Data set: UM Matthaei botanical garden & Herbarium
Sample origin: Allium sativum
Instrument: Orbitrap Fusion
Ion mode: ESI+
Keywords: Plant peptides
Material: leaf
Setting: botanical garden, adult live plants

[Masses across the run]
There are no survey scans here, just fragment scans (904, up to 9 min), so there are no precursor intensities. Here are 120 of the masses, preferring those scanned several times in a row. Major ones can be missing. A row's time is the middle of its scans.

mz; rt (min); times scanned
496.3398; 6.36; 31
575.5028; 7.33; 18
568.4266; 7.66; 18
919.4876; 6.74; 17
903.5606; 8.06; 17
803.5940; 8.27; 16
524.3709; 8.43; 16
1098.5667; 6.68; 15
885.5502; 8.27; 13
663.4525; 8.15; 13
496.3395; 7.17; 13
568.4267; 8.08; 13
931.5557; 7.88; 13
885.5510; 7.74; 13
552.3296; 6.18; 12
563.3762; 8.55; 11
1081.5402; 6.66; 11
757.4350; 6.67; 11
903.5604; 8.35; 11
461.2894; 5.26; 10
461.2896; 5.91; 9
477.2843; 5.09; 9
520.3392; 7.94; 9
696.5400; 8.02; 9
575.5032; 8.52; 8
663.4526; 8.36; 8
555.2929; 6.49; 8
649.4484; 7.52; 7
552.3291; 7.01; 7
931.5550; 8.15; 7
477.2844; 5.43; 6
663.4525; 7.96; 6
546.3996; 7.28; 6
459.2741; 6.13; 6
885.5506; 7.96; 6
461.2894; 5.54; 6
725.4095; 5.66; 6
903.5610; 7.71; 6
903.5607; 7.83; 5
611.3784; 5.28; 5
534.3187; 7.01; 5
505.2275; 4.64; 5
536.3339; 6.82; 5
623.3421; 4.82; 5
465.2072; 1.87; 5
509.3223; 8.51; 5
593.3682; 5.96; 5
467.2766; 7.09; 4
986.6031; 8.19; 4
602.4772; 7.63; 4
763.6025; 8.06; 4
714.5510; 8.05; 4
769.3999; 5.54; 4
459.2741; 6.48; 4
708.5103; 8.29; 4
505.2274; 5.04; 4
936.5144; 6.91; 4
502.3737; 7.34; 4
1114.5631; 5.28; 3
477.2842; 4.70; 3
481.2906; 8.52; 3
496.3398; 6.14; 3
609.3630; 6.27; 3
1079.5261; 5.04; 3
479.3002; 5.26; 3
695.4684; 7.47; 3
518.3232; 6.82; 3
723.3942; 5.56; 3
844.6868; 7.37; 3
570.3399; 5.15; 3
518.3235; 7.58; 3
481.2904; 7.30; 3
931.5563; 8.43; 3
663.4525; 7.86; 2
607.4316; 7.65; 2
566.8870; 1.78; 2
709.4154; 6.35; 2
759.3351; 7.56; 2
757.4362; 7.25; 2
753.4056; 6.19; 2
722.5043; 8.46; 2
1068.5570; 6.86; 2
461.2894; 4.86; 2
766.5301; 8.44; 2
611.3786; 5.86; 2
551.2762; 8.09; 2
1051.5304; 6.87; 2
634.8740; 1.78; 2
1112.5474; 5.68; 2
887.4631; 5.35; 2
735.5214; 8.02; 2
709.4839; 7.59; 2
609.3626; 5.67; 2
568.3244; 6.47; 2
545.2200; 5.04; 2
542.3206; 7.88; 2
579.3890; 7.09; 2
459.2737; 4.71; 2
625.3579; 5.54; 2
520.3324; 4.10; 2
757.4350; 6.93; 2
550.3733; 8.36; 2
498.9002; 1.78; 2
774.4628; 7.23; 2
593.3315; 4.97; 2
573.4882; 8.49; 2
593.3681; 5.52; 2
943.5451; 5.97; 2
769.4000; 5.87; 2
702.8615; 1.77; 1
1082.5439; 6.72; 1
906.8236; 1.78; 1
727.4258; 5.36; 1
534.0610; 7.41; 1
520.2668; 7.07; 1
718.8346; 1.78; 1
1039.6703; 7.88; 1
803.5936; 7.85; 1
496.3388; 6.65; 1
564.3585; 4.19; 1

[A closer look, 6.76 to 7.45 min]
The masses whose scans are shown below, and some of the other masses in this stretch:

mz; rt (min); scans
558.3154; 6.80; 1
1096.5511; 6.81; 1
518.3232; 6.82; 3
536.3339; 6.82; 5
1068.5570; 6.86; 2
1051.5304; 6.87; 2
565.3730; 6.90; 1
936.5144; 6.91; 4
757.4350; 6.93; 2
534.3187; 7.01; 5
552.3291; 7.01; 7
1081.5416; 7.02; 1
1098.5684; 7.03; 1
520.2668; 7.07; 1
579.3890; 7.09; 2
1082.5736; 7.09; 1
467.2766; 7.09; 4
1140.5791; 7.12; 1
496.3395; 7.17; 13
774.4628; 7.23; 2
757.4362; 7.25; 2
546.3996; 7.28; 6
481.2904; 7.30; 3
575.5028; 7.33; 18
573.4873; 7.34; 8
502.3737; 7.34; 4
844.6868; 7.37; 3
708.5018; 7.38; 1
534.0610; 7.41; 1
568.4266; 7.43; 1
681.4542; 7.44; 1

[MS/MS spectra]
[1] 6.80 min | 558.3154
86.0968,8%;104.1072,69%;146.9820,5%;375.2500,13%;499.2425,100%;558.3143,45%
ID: C26H50NNaO8P+; most likely C26H50NO8P as [M+Na]+. No structure assigned. Likely class: Glycerophospholipids.
Annotated peaks: 86.0968 C5H12N+; 104.1072 C5H14NO+; 146.9820 C2H5NaO4P+; 375.2500 C21H36NaO4+; 499.2425 C23H41NaO8P+; 558.3143 precursor

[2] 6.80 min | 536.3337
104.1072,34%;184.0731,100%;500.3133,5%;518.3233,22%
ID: Appears at about the same time as scan 1, and together they fit one molecule, C26H50NO8P, as [M+Na]+ there and [M+H]+ here. A weak lead: LPC 18:2;O, C26H50NO8P, [M+H]+.
Annotated peaks: 104.1072 C5H14NO+; 184.0731 C5H15NO4P+; 500.3133 C26H47NO6P+; 518.3233 C26H49NO7P+

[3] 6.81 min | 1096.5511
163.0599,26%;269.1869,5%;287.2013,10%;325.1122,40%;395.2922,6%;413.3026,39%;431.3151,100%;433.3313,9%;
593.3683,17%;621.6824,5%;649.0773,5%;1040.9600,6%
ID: [M+NH4]+ of C51H82O24; a weak lead is CC1CCC2(OC1)OC1CC3C4CCC5CC(OC6OC(CO)C(OC7OC(CO)C(O)C(OC8OC(CO)C(O)C(O)C8O)C7OC7OC(CO)C(O)C(O)C7O)C(O)C6O)CCC5(C)C4CC(=O)C3(C)C1C2C or something close to it. Likely class: Steroids and steroid derivatives.
Annotated peaks: 163.0599 C6H11O5+; 287.2013 C19H27O2+; 325.1122 C12H21O10+; 431.3151 C27H43O4+; 433.3313 C27H45O4+
Chance of each structure for C51H82O24 [M+NH4]+: CC1CCC2(OC1)OC1CC3C4CCC5CC(OC6OC(CO)C(OC7OC(CO)C(O)C(OC8OC(CO)C(O)C(O)C8O)C7OC7OC(CO)C(O)C(O)C7O)C(O)C6O)CCC5(C)C4CC(=O)C3(C)C1C2C: 34%; Terrestrosin K, CC1=C(CCC(C)COC2OC(CO)C(O)C(O)C2O)OC2CC3C4CCC5CC(OC6OC(CO)C(OC7OC(CO)C(O)C(O)C7OC7OC(CO)C(O)C(O)C7O)C(O)C6O)CCC5(C)C4CC(=O)C3(C)C12: 3%; none of these: 63%

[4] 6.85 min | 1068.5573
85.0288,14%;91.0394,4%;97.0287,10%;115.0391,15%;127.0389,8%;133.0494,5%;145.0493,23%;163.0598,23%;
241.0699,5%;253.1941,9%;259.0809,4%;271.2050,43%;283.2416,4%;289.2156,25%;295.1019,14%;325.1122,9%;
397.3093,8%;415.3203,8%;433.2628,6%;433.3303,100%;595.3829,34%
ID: [M+NH4]+ of C50H82O23; a weak lead is CC1CCC2(OC1)OC1CC3C4CCC5CC(OC6OC(CO)C(OC7OC(CO)C(OC8OCC(O)C(O)C8O)C(O)C7OC7OC(CO)C(O)C(O)C7O)C(O)C6O)C(O)CC5(C)C4CCC3(C)C1C2C or something close to it. Likely class: Steroids and steroid derivatives.
Annotated peaks: 85.0288 C4H5O2+; 91.0394 C3H7O3+; 97.0287 C5H5O2+; 115.0391 C5H7O3+; 127.0389 C6H7O3+; 133.0494 C5H9O4+; 145.0493 C6H9O4+; 163.0598 C6H11O5+; 241.0699 C11H13O6+; 253.1941 C19H25+; 259.0809 C11H15O7+; 271.2050 C19H27O+; 283.2416 C21H31+; 289.2156 C19H29O2+; 295.1019 C11H19O9+; 325.1122 C12H21O10+; 397.3093 C27H41O2+; 415.3203 C27H43O3+; 433.3303 C27H45O4+; 595.3829 C33H55O9+

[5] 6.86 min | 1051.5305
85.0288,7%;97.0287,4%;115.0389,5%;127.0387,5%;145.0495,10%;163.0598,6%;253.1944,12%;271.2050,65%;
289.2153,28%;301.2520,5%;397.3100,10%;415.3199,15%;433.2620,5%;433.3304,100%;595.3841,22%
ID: Elutes with scan 4, and the two masses fit one molecule, C50H82O23, as [M+NH4]+ there and [M+H]+ here. Going by this scan only: [M+H]+ of C50H82O23; a weak lead is Gitonin, CC1CCC2(OC1)OC1CC3C4CCC5CC(OC6OC(CO)C(OC7OC(CO)C(O)C(OC8OCC(O)C(O)C8O)C7OC7OC(CO)C(O)C(O)C7O)C(O)C6O)C(O)CC5(C)C4CCC3(C)C1C2C or something close to it. Likely class: Steroids and steroid derivatives.
Annotated peaks: 85.0288 C4H5O2+; 97.0287 C5H5O2+; 115.0389 C5H7O3+; 127.0387 C6H7O3+; 145.0495 C6H9O4+; 163.0598 C6H11O5+; 253.1944 C19H25+; 271.2050 C19H27O+; 289.2153 C19H29O2+; 301.2520 C21H33O+; 397.3100 C27H41O2+; 415.3199 C27H43O3+; 433.3304 C27H45O4+; 595.3841 C33H55O9+
Chance of each structure for C50H82O23 [M+H]+: Gitonin, CC1CCC2(OC1)OC1CC3C4CCC5CC(OC6OC(CO)C(OC7OC(CO)C(O)C(OC8OCC(O)C(O)C8O)C7OC7OC(CO)C(O)C(O)C7O)C(O)C6O)C(O)CC5(C)C4CCC3(C)C1C2C: 14%; none of these: 86%

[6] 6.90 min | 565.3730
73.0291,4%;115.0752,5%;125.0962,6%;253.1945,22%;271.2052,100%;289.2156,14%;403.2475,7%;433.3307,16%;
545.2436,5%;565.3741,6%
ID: C32H53O8+; most likely C32H52O8 as [M+H]+. No structure assigned. Likely class: Steroids and steroid derivatives.
Annotated peaks: 73.0291 C3H5O2+; 115.0752 C6H11O2+; 125.0962 C8H13O+; 253.1945 C19H25+; 271.2052 C19H27O+; 289.2156 C19H29O2+; 403.2475 C24H35O5+; 433.3307 C27H45O4+; 565.3741 precursor
Chance of each structure for C32H52O8 [M+H]+: CC1CCC2(OC1)OC1CC3C4CCC5CC(OC6OCC(O)C(O)C6O)C(O)CC5(C)C4CCC3(C)C1C2C: 5%; CC1CCC2(OC1)OC1CC3C4CCC5CC(O)CC(OC6OCC(O)C(O)C6O)C5(C)C4CCC3(C)C1C2C: 4%; CC1CCC2(OC1)OC1CC3C4CCC5CC(O)C(OC6OCC(O)C(O)C6O)CC5(C)C4CCC3(C)C1C2C: 3%; none of these: 88%

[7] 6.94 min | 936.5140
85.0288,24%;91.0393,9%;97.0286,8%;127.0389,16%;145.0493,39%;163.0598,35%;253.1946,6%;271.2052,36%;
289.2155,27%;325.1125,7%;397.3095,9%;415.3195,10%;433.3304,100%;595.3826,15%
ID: [M+NH4]+ of C45H74O19; a weak lead is CC1CCC2(OC1)OC1CC3C4CCC5CC(OC6OC(CO)C(OC7OC(CO)C(O)C(O)C7OC7OC(CO)C(O)C(O)C7O)C(O)C6O)C(O)CC5(C)C4CCC3(C)C1C2C or something close to it. Likely class: Steroids and steroid derivatives.
Annotated peaks: 85.0288 C4H5O2+; 91.0393 C3H7O3+; 97.0286 C5H5O2+; 127.0389 C6H7O3+; 145.0493 C6H9O4+; 163.0598 C6H11O5+; 253.1946 C19H25+; 271.2052 C19H27O+; 289.2155 C19H29O2+; 325.1125 C12H21O10+; 397.3095 C27H41O2+; 415.3195 C27H43O3+; 433.3304 C27H45O4+; 595.3826 C33H55O9+

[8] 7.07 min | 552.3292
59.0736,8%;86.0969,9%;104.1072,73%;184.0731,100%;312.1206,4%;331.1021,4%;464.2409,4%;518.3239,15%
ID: A weak lead: LPC 18:2;O2, C26H50NO9P, [M+H]+.
Annotated peaks: 86.0969 C5H12N+; 104.1072 C5H14NO+; 184.0731 C5H15NO4P+; 312.1206 C11H23NO7P+; 464.2409 C21H39NO8P+

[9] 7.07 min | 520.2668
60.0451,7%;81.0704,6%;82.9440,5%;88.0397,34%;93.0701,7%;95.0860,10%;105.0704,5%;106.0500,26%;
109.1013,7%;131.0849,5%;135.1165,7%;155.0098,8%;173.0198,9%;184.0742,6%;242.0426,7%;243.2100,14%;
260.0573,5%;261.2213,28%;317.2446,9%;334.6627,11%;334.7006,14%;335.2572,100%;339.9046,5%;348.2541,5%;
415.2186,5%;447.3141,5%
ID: A weak lead: LPS 18:3, C24H42NO9P, [M+H]+.
Annotated peaks: 60.0451 C2H6NO+; 81.0704 C6H9+; 88.0397 C3H6NO2+; 93.0701 C7H9+; 95.0860 C7H11+; 105.0704 C8H9+; 106.0500 C3H8NO3+; 109.1013 C8H13+; 131.0849 C10H11+; 135.1165 C10H15+; 155.0098 C3H8O5P+; 184.0742 C5H15NO4P+; 242.0426 C6H13NO7P+; 243.2100 C18H27+; 261.2213 C18H29O+; 335.2572 C21H35O3+; 348.2541 C21H34NO3+

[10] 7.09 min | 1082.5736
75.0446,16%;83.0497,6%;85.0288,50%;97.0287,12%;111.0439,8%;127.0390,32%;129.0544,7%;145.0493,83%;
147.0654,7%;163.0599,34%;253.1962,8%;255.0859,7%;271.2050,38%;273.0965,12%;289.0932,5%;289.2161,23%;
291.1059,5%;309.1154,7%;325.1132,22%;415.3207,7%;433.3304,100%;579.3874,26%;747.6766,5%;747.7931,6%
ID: C51H88NO23+; most likely C51H84O23 as [M+NH4]+. No structure assigned. Likely class: Steroids and steroid derivatives.
Annotated peaks: 75.0446 C3H7O2+; 83.0497 C5H7O+; 85.0288 C4H5O2+; 97.0287 C5H5O2+; 111.0439 C6H7O2+; 127.0390 C6H7O3+; 129.0544 C6H9O3+; 145.0493 C6H9O4+; 147.0654 C6H11O4+; 163.0599 C6H11O5+; 253.1962 C19H25+; 255.0859 C12H15O6+; 271.2050 C19H27O+; 273.0965 C12H17O7+; 289.0932 C12H17O8+; 289.2161 C19H29O2+; 325.1132 C12H21O10+; 415.3207 C27H43O3+; 433.3304 C27H45O4+

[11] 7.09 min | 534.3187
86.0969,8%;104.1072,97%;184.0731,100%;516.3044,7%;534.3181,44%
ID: Likely the lipid PC 18:2 (C26H48NO8P, [M+H]+).
Annotated peaks: 86.0969 C5H12N+; 104.1072 C5H14NO+; 184.0731 C5H15NO4P+; 534.3181 precursor

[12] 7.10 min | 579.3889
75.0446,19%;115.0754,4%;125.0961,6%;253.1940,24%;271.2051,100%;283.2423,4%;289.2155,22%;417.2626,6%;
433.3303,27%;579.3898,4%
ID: [M+H]+ of C33H54O8; a weak lead is CC1CCC2(OC1)OC1CC3C4CC(OC5OC(C)C(O)C(O)C5O)C5CC(O)CCC5(C)C4CCC3(C)C1C2C or something close to it. Likely class: Steroids and steroid derivatives.
Annotated peaks: 75.0446 C3H7O2+; 115.0754 C6H11O2+; 125.0961 C8H13O+; 253.1940 C19H25+; 271.2051 C19H27O+; 283.2423 C21H31+; 289.2155 C19H29O2+; 417.2626 C25H37O5+; 433.3303 C27H45O4+; 579.3898 precursor

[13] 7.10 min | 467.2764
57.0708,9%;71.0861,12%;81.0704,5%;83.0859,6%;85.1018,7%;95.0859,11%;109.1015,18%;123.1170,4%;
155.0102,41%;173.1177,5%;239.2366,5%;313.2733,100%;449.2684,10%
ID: Tentative composition C22H44O8P+.
Annotated peaks: 57.0708 C4H9+; 71.0861 C5H11+; 81.0704 C6H9+; 83.0859 C6H11+; 85.1018 C6H13+; 95.0859 C7H11+; 109.1015 C8H13+; 123.1170 C9H15+; 155.0102 C3H8O5P+; 173.1177 C9H17O3+; 239.2366 C16H31O+; 313.2733 C19H37O3+; 449.2684 C22H42O7P+

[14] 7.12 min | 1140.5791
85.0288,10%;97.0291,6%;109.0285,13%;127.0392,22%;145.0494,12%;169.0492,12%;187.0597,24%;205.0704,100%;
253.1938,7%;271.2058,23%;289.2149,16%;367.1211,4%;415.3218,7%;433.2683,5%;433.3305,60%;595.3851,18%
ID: C53H90NO25+; most likely C53H86O25 as [M+NH4]+. No structure assigned. Likely class: Steroids and steroid derivatives.
Annotated peaks: 85.0288 C4H5O2+; 97.0291 C5H5O2+; 109.0285 C6H5O2+; 127.0392 C6H7O3+; 145.0494 C6H9O4+; 169.0492 C8H9O4+; 187.0597 C8H11O5+; 205.0704 C8H13O6+; 271.2058 C19H27O+; 415.3218 C27H43O3+; 433.3305 C27H45O4+

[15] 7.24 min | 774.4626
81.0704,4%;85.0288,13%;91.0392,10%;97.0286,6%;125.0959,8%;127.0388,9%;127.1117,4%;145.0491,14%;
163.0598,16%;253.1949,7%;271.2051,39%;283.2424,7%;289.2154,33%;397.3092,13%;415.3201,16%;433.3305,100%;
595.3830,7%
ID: C39H68NO14+; most likely C39H64O14 as [M+NH4]+. No structure assigned. Likely class: Steroids and steroid derivatives.
Annotated peaks: 81.0704 C6H9+; 85.0288 C4H5O2+; 91.0392 C3H7O3+; 97.0286 C5H5O2+; 125.0959 C8H13O+; 127.0388 C6H7O3+; 127.1117 C8H15O+; 145.0491 C6H9O4+; 163.0598 C6H11O5+; 253.1949 C19H25+; 271.2051 C19H27O+; 283.2424 C21H31+; 289.2154 C19H29O2+; 397.3092 C27H41O2+; 415.3201 C27H43O3+; 433.3305 C27H45O4+; 595.3830 C33H55O9+

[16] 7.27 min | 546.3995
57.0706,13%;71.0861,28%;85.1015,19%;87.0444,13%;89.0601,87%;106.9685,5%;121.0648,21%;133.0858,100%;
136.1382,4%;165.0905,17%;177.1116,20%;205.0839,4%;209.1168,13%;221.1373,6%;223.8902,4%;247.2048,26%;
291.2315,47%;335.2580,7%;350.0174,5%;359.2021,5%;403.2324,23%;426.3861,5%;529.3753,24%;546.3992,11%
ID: [M+NH4]+ of C29H52O8; a weak lead is CCCCCCCCCc1ccc(OCCOCCOCCOCCOCCOCCOCCO)cc1 or something close to it. Likely class: Benzene and substituted derivatives.
Annotated peaks: 57.0706 C4H9+; 71.0861 C5H11+; 85.1015 C6H13+; 87.0444 C4H7O2+; 121.0648 C8H9O+; 165.0905 C10H13O2+; 209.1168 C12H17O3+; 247.2048 C17H27O+; 291.2315 C19H31O2+; 403.2324 C20H35O8+; 529.3753 C29H53O8+; 546.3992 precursor
Chance of each structure for C29H52O8 [M+NH4]+: CCCCCCCCCc1ccc(OCCOCCOCCOCCOCCOCCOCCO)cc1: 22%; CCCCCCC(C)(C)c1ccc(OCCOCCOCCOCCOCCOCCOCCO)cc1: 18%; none of these: 60%

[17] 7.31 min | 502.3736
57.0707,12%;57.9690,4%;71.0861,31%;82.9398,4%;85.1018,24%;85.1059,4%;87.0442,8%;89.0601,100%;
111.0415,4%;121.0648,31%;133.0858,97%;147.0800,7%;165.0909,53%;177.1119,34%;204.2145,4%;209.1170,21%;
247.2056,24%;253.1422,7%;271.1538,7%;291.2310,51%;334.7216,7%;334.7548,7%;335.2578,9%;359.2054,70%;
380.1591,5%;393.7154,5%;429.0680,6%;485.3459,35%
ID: C27H52NO7+; most likely C27H48O7 as [M+NH4]+. No structure assigned. Likely class: Benzene and substituted derivatives.
Annotated peaks: 57.0707 C4H9+; 71.0861 C5H11+; 85.1018 C6H13+; 87.0442 C4H7O2+; 121.0648 C8H9O+; 147.0800 C10H11O+; 165.0909 C10H13O2+; 209.1170 C12H17O3+; 247.2056 C17H27O+; 271.1538 C14H23O5+; 359.2054 C18H31O7+; 485.3459 C27H49O7+
Chance of each structure for C27H48O7 [M+NH4]+: CCCCCCC(C)(C)c1ccc(OCCOCCOCCOCCOCCOCCO)cc1: 21%; CCCCCCCCCc1ccc(OCCOCCOCCOCCOCCOCCO)cc1: 14%; none of these: 65%

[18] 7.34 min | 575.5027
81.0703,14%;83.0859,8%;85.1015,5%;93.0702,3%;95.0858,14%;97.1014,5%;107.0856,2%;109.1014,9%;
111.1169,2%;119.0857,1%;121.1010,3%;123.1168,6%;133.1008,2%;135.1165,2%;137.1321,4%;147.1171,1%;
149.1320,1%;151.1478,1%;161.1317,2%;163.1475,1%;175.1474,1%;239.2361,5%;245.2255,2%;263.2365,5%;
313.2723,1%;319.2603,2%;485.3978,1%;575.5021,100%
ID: C37H67O4+; most likely C37H68O5 as [M+H-H2O]+. No structure assigned. Likely class: Glycerolipids.
Annotated peaks: 81.0703 C6H9+; 83.0859 C6H11+; 85.1015 C6H13+; 93.0702 C7H9+; 95.0858 C7H11+; 97.1014 C7H13+; 107.0856 C8H11+; 109.1014 C8H13+; 111.1169 C8H15+; 119.0857 C9H11+; 121.1010 C9H13+; 123.1168 C9H15+; 133.1008 C10H13+; 135.1165 C10H15+; 137.1321 C10H17+; 147.1171 C11H15+; 149.1320 C11H17+; 151.1478 C11H19+; 161.1317 C12H17+; 163.1475 C12H19+; 175.1474 C13H19+; 239.2361 C16H31O+; 245.2255 C18H29+; 263.2365 C18H31O+; 575.5021 precursor

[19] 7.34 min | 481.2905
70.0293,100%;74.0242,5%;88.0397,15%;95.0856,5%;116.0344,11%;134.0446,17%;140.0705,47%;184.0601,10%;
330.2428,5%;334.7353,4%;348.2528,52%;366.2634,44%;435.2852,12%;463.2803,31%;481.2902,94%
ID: C25H41N2O7+; most likely C25H40N2O7 as [M+H]+. No structure assigned. Likely class: Carboxylic acids and derivatives.
Annotated peaks: 70.0293 C3H4NO+; 74.0242 C2H4NO2+; 88.0397 C3H6NO2+; 95.0856 C7H11+; 116.0344 C4H6NO3+; 134.0446 C4H8NO4+; 140.0705 C7H10NO2+; 184.0601 C8H10NO4+; 330.2428 C21H32NO2+; 348.2528 C21H34NO3+; 366.2634 C21H36NO4+; 435.2852 C24H39N2O5+; 463.2803 C25H39N2O6+; 481.2902 precursor

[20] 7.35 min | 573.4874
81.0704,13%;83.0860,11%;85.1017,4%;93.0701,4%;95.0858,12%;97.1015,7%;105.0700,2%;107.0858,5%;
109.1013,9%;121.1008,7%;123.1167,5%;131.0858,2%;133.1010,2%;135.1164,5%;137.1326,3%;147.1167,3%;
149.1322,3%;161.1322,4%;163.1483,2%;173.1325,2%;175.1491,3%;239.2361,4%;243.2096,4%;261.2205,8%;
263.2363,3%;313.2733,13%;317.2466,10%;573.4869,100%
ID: Tentative composition C37H65O4+.
Annotated peaks: 81.0704 C6H9+; 83.0860 C6H11+; 85.1017 C6H13+; 93.0701 C7H9+; 95.0858 C7H11+; 97.1015 C7H13+; 105.0700 C8H9+; 107.0858 C8H11+; 109.1013 C8H13+; 121.1008 C9H13+; 123.1167 C9H15+; 131.0858 C10H11+; 133.1010 C10H13+; 135.1164 C10H15+; 137.1326 C10H17+; 147.1167 C11H15+; 149.1322 C11H17+; 161.1322 C12H17+; 163.1483 C12H19+; 173.1325 C13H17+; 175.1491 C13H19+; 239.2361 C16H31O+; 261.2205 C18H29O+; 263.2363 C18H31O+; 313.2733 C19H37O3+; 317.2466 C21H33O2+; 573.4869 precursor

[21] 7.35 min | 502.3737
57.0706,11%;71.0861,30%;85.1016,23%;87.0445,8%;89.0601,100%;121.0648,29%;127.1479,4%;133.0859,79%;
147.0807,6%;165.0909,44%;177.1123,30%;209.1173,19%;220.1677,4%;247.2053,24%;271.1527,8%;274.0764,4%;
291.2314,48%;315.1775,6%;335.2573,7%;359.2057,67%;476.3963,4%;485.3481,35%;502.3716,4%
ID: C27H52NO7+; most likely C27H48O7 as [M+NH4]+. No structure assigned. Likely class: Benzene and substituted derivatives.
Annotated peaks: 57.0706 C4H9+; 71.0861 C5H11+; 85.1016 C6H13+; 87.0445 C4H7O2+; 121.0648 C8H9O+; 127.1479 C9H19+; 147.0807 C10H11O+; 165.0909 C10H13O2+; 209.1173 C12H17O3+; 247.2053 C17H27O+; 359.2057 C18H31O7+; 485.3481 C27H49O7+; 502.3716 precursor
Chance of each structure for C27H48O7 [M+NH4]+: CCCCCCC(C)(C)c1ccc(OCCOCCOCCOCCOCCOCCO)cc1: 21%; CCCCCCCCCc1ccc(OCCOCCOCCOCCOCCOCCO)cc1: 14%; none of these: 65%

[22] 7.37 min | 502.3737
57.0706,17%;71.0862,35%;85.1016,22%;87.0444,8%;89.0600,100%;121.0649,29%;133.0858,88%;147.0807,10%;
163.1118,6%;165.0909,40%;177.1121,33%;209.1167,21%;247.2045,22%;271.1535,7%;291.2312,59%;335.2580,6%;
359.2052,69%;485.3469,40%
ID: C27H52NO7+; most likely C27H48O7 as [M+NH4]+. No structure assigned. Likely class: Benzene and substituted derivatives.
Annotated peaks: 57.0706 C4H9+; 71.0862 C5H11+; 85.1016 C6H13+; 87.0444 C4H7O2+; 121.0649 C8H9O+; 147.0807 C10H11O+; 163.1118 C11H15O+; 165.0909 C10H13O2+; 209.1167 C12H17O3+; 271.1535 C14H23O5+; 359.2052 C18H31O7+; 485.3469 C27H49O7+
Chance of each structure for C27H48O7 [M+NH4]+: CCCCCCC(C)(C)c1ccc(OCCOCCOCCOCCOCCOCCO)cc1: 21%; CCCCCCCCCc1ccc(OCCOCCOCCOCCOCCOCCO)cc1: 14%; none of these: 65%

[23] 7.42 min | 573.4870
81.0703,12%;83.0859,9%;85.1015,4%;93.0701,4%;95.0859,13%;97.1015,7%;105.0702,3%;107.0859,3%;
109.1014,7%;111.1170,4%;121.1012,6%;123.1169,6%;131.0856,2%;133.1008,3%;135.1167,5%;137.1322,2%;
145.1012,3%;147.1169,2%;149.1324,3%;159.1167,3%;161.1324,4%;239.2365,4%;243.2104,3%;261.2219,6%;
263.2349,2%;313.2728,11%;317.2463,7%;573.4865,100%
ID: Tentative composition C37H65O4+.
Annotated peaks: 81.0703 C6H9+; 83.0859 C6H11+; 85.1015 C6H13+; 93.0701 C7H9+; 95.0859 C7H11+; 97.1015 C7H13+; 105.0702 C8H9+; 107.0859 C8H11+; 109.1014 C8H13+; 111.1170 C8H15+; 121.1012 C9H13+; 123.1169 C9H15+; 131.0856 C10H11+; 133.1008 C10H13+; 135.1167 C10H15+; 137.1322 C10H17+; 145.1012 C11H13+; 147.1169 C11H15+; 149.1324 C11H17+; 159.1167 C12H15+; 161.1324 C12H17+; 239.2365 C16H31O+; 243.2104 C18H27+; 261.2219 C18H29O+; 313.2728 C19H37O3+; 317.2463 C21H33O2+; 573.4865 precursor

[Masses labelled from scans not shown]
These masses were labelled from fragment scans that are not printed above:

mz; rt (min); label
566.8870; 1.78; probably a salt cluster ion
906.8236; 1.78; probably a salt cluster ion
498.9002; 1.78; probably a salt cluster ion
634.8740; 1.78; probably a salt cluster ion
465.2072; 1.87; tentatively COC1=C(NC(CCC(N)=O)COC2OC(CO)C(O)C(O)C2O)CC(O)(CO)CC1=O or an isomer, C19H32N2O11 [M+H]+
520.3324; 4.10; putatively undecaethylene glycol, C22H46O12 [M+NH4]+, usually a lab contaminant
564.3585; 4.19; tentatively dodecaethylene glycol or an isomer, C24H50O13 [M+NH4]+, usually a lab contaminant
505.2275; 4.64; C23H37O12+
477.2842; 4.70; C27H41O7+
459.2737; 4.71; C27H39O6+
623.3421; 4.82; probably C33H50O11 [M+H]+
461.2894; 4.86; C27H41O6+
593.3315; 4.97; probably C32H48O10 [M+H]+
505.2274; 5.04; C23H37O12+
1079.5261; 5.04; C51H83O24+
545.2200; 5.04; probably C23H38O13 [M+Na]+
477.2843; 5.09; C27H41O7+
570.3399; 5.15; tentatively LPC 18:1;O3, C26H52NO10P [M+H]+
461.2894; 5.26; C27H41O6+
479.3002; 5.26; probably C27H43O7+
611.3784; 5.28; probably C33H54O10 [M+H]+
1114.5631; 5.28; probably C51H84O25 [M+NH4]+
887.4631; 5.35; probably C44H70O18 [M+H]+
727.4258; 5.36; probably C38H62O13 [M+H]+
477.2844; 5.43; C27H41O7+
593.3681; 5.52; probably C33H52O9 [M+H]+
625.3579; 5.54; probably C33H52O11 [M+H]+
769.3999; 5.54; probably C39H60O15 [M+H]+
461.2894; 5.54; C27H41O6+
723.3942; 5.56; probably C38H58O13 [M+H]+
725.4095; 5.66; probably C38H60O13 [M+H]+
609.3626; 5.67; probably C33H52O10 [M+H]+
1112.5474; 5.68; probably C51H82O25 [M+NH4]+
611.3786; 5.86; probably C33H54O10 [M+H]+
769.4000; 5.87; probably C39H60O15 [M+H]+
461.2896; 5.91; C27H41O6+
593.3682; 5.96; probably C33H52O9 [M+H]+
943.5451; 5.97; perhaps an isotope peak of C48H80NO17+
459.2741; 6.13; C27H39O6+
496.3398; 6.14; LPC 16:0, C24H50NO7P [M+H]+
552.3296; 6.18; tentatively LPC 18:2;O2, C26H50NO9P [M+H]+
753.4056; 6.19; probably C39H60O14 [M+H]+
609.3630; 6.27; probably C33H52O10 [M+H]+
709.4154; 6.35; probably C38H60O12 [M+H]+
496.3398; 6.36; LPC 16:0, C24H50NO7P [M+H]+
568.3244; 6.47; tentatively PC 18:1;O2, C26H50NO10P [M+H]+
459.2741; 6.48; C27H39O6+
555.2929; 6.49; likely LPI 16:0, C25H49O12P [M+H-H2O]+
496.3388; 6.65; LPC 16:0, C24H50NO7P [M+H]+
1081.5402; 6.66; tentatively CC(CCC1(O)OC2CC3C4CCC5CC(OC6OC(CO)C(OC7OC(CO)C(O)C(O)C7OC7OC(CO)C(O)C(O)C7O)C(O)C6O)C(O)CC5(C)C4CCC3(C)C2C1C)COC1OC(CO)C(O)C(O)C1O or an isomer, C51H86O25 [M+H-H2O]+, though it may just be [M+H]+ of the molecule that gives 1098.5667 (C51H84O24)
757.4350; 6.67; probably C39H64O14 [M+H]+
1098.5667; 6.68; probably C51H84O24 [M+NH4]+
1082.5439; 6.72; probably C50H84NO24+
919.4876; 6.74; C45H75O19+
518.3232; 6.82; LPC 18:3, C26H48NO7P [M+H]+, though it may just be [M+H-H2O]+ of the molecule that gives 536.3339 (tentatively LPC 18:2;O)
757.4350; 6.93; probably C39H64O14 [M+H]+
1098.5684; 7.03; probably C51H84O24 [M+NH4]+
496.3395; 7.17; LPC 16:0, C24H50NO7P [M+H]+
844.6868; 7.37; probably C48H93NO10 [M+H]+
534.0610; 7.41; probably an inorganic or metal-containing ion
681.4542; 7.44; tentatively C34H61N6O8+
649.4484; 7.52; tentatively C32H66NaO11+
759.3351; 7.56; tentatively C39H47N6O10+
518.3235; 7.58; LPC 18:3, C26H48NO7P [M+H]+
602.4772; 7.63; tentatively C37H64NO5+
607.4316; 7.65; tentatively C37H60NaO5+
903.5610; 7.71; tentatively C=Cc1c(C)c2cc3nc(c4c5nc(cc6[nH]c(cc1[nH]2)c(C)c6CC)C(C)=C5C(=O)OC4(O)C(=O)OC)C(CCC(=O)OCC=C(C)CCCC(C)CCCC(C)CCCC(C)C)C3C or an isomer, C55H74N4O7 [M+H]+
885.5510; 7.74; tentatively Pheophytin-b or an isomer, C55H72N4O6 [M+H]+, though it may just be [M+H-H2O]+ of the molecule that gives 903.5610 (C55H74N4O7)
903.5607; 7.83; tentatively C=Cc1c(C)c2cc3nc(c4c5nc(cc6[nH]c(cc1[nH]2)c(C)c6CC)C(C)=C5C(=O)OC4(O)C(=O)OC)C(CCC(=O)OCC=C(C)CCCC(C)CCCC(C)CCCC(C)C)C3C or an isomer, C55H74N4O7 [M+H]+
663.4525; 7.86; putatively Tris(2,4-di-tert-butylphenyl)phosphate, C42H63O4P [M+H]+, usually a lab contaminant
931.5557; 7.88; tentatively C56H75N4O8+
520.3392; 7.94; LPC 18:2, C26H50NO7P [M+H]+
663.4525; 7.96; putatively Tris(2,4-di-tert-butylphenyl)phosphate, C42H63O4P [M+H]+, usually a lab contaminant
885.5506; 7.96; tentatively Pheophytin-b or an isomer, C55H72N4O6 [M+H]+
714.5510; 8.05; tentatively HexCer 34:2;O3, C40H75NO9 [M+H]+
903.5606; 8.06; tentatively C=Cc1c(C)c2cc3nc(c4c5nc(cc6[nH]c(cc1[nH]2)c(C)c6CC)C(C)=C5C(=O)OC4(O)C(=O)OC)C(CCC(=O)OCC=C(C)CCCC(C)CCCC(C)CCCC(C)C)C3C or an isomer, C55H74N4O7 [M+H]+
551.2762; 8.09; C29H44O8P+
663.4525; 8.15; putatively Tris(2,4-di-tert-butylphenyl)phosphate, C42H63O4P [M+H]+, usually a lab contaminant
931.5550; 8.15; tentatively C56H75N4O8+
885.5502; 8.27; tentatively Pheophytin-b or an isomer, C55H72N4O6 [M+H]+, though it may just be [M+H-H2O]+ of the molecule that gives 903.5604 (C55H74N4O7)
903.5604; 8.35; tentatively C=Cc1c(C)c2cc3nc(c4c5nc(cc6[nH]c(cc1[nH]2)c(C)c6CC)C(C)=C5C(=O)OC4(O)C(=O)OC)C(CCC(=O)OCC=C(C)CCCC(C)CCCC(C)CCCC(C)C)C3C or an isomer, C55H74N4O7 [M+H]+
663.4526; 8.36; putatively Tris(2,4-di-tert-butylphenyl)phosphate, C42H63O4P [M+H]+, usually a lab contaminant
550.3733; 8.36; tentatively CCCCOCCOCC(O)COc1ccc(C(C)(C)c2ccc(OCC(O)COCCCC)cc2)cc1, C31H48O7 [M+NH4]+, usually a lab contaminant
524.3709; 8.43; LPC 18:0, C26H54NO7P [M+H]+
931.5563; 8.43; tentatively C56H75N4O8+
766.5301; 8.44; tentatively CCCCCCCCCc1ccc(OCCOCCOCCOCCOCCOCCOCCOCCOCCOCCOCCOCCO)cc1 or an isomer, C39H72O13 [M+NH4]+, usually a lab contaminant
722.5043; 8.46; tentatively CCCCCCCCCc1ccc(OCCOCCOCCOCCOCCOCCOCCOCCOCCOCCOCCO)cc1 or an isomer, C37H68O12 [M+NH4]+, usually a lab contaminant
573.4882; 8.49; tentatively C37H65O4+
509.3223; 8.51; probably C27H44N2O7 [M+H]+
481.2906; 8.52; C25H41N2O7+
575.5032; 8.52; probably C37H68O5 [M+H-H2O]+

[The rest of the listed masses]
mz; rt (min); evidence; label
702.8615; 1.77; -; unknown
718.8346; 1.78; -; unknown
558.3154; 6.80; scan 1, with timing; probably [M+Na]+ of the molecule that gives 536.3339 (tentatively LPC 18:2;O)
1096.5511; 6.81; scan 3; tentatively CC1CCC2(OC1)OC1CC3C4CCC5CC(OC6OC(CO)C(OC7OC(CO)C(O)C(OC8OC(CO)C(O)C(O)C8O)C7OC7OC(CO)C(O)C(O)C7O)C(O)C6O)CCC5(C)C4CC(=O)C3(C)C1C2C or an isomer, C51H82O24 [M+NH4]+
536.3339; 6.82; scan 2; tentatively LPC 18:2;O, C26H50NO8P [M+H]+
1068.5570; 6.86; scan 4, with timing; tentatively CC1CCC2(OC1)OC1CC3C4CCC5CC(OC6OC(CO)C(OC7OC(CO)C(OC8OCC(O)C(O)C8O)C(O)C7OC7OC(CO)C(O)C(O)C7O)C(O)C6O)C(O)CC5(C)C4CCC3(C)C1C2C or an isomer, C50H82O23 [M+NH4]+, though it may just be [M+NH4]+ of the molecule that gives 1051.5304 (tentatively Gitonin or an isomer)
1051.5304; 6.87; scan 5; tentatively Gitonin or an isomer, C50H82O23 [M+H]+
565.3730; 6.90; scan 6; probably C32H52O8 [M+H]+
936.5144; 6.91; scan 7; tentatively CC1CCC2(OC1)OC1CC3C4CCC5CC(OC6OC(CO)C(OC7OC(CO)C(O)C(O)C7OC7OC(CO)C(O)C(O)C7O)C(O)C6O)C(O)CC5(C)C4CCC3(C)C1C2C or an isomer, C45H74O19 [M+NH4]+
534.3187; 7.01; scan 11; likely PC 18:2, C26H48NO8P [M+H]+
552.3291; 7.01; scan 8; tentatively LPC 18:2;O2, C26H50NO9P [M+H]+
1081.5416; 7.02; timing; probably [M+H]+ of the molecule that gives 1098.5684 (C51H84O24)
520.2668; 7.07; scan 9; tentatively LPS 18:3, C24H42NO9P [M+H]+
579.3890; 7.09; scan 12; tentatively CC1CCC2(OC1)OC1CC3C4CC(OC5OC(C)C(O)C(O)C5O)C5CC(O)CCC5(C)C4CCC3(C)C1C2C or an isomer, C33H54O8 [M+H]+
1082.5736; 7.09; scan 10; probably C51H84O23 [M+NH4]+
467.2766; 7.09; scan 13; tentatively C22H44O8P+
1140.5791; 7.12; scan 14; probably C53H86O25 [M+NH4]+
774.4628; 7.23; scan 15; probably C39H64O14 [M+NH4]+
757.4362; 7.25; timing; probably [M+H]+ of the molecule that gives 774.4628 (C39H64O14)
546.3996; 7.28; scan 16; tentatively CCCCCCCCCc1ccc(OCCOCCOCCOCCOCCOCCOCCO)cc1 or an isomer, C29H52O8 [M+NH4]+, usually a lab contaminant
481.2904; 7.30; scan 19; probably C25H40N2O7 [M+H]+
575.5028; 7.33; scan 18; probably C37H68O5 [M+H-H2O]+
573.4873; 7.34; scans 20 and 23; tentatively C37H65O4+
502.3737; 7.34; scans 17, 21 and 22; probably C27H48O7 [M+NH4]+
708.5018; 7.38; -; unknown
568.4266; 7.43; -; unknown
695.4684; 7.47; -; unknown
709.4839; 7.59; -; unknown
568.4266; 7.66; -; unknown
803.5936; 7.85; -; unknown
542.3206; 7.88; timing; probably [M+Na]+ of the molecule that gives 520.3392 (LPC 18:2)
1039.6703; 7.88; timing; probably [2M+H]+ of the molecule that gives 520.3392 (LPC 18:2)
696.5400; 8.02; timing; probably [M+H-H2O]+ of the molecule that gives 714.5510 (tentatively HexCer 34:2;O3)
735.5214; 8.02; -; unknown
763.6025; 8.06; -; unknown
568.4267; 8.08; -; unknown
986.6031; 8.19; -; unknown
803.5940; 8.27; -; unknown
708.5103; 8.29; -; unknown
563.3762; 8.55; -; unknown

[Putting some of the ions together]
- At 6.82 min, 2 masses probably come from one molecule, tentatively LPC 18:2;O (C26H50NO8P): 536.3339 [M+H]+ and 558.3154 [M+Na]+.
- At 7.03 min, 2 masses probably come from one molecule, C51H84O24: 1098.5684 [M+NH4]+ and 1081.5416 [M+H]+.
- At 7.23 min, 2 masses probably come from one molecule, C39H64O14: 774.4628 [M+NH4]+ and 757.4362 [M+H]+.
- At 7.94 min, 3 masses probably come from one molecule, LPC 18:2 (C26H50NO7P): 520.3392 [M+H]+, 542.3206 [M+Na]+ and 1039.6703 [2M+H]+.
- At 8.05 min, 2 masses probably come from one molecule, tentatively HexCer 34:2;O3 (C40H75NO9): 714.5510 [M+H]+ and 696.5400 [M+H-H2O]+.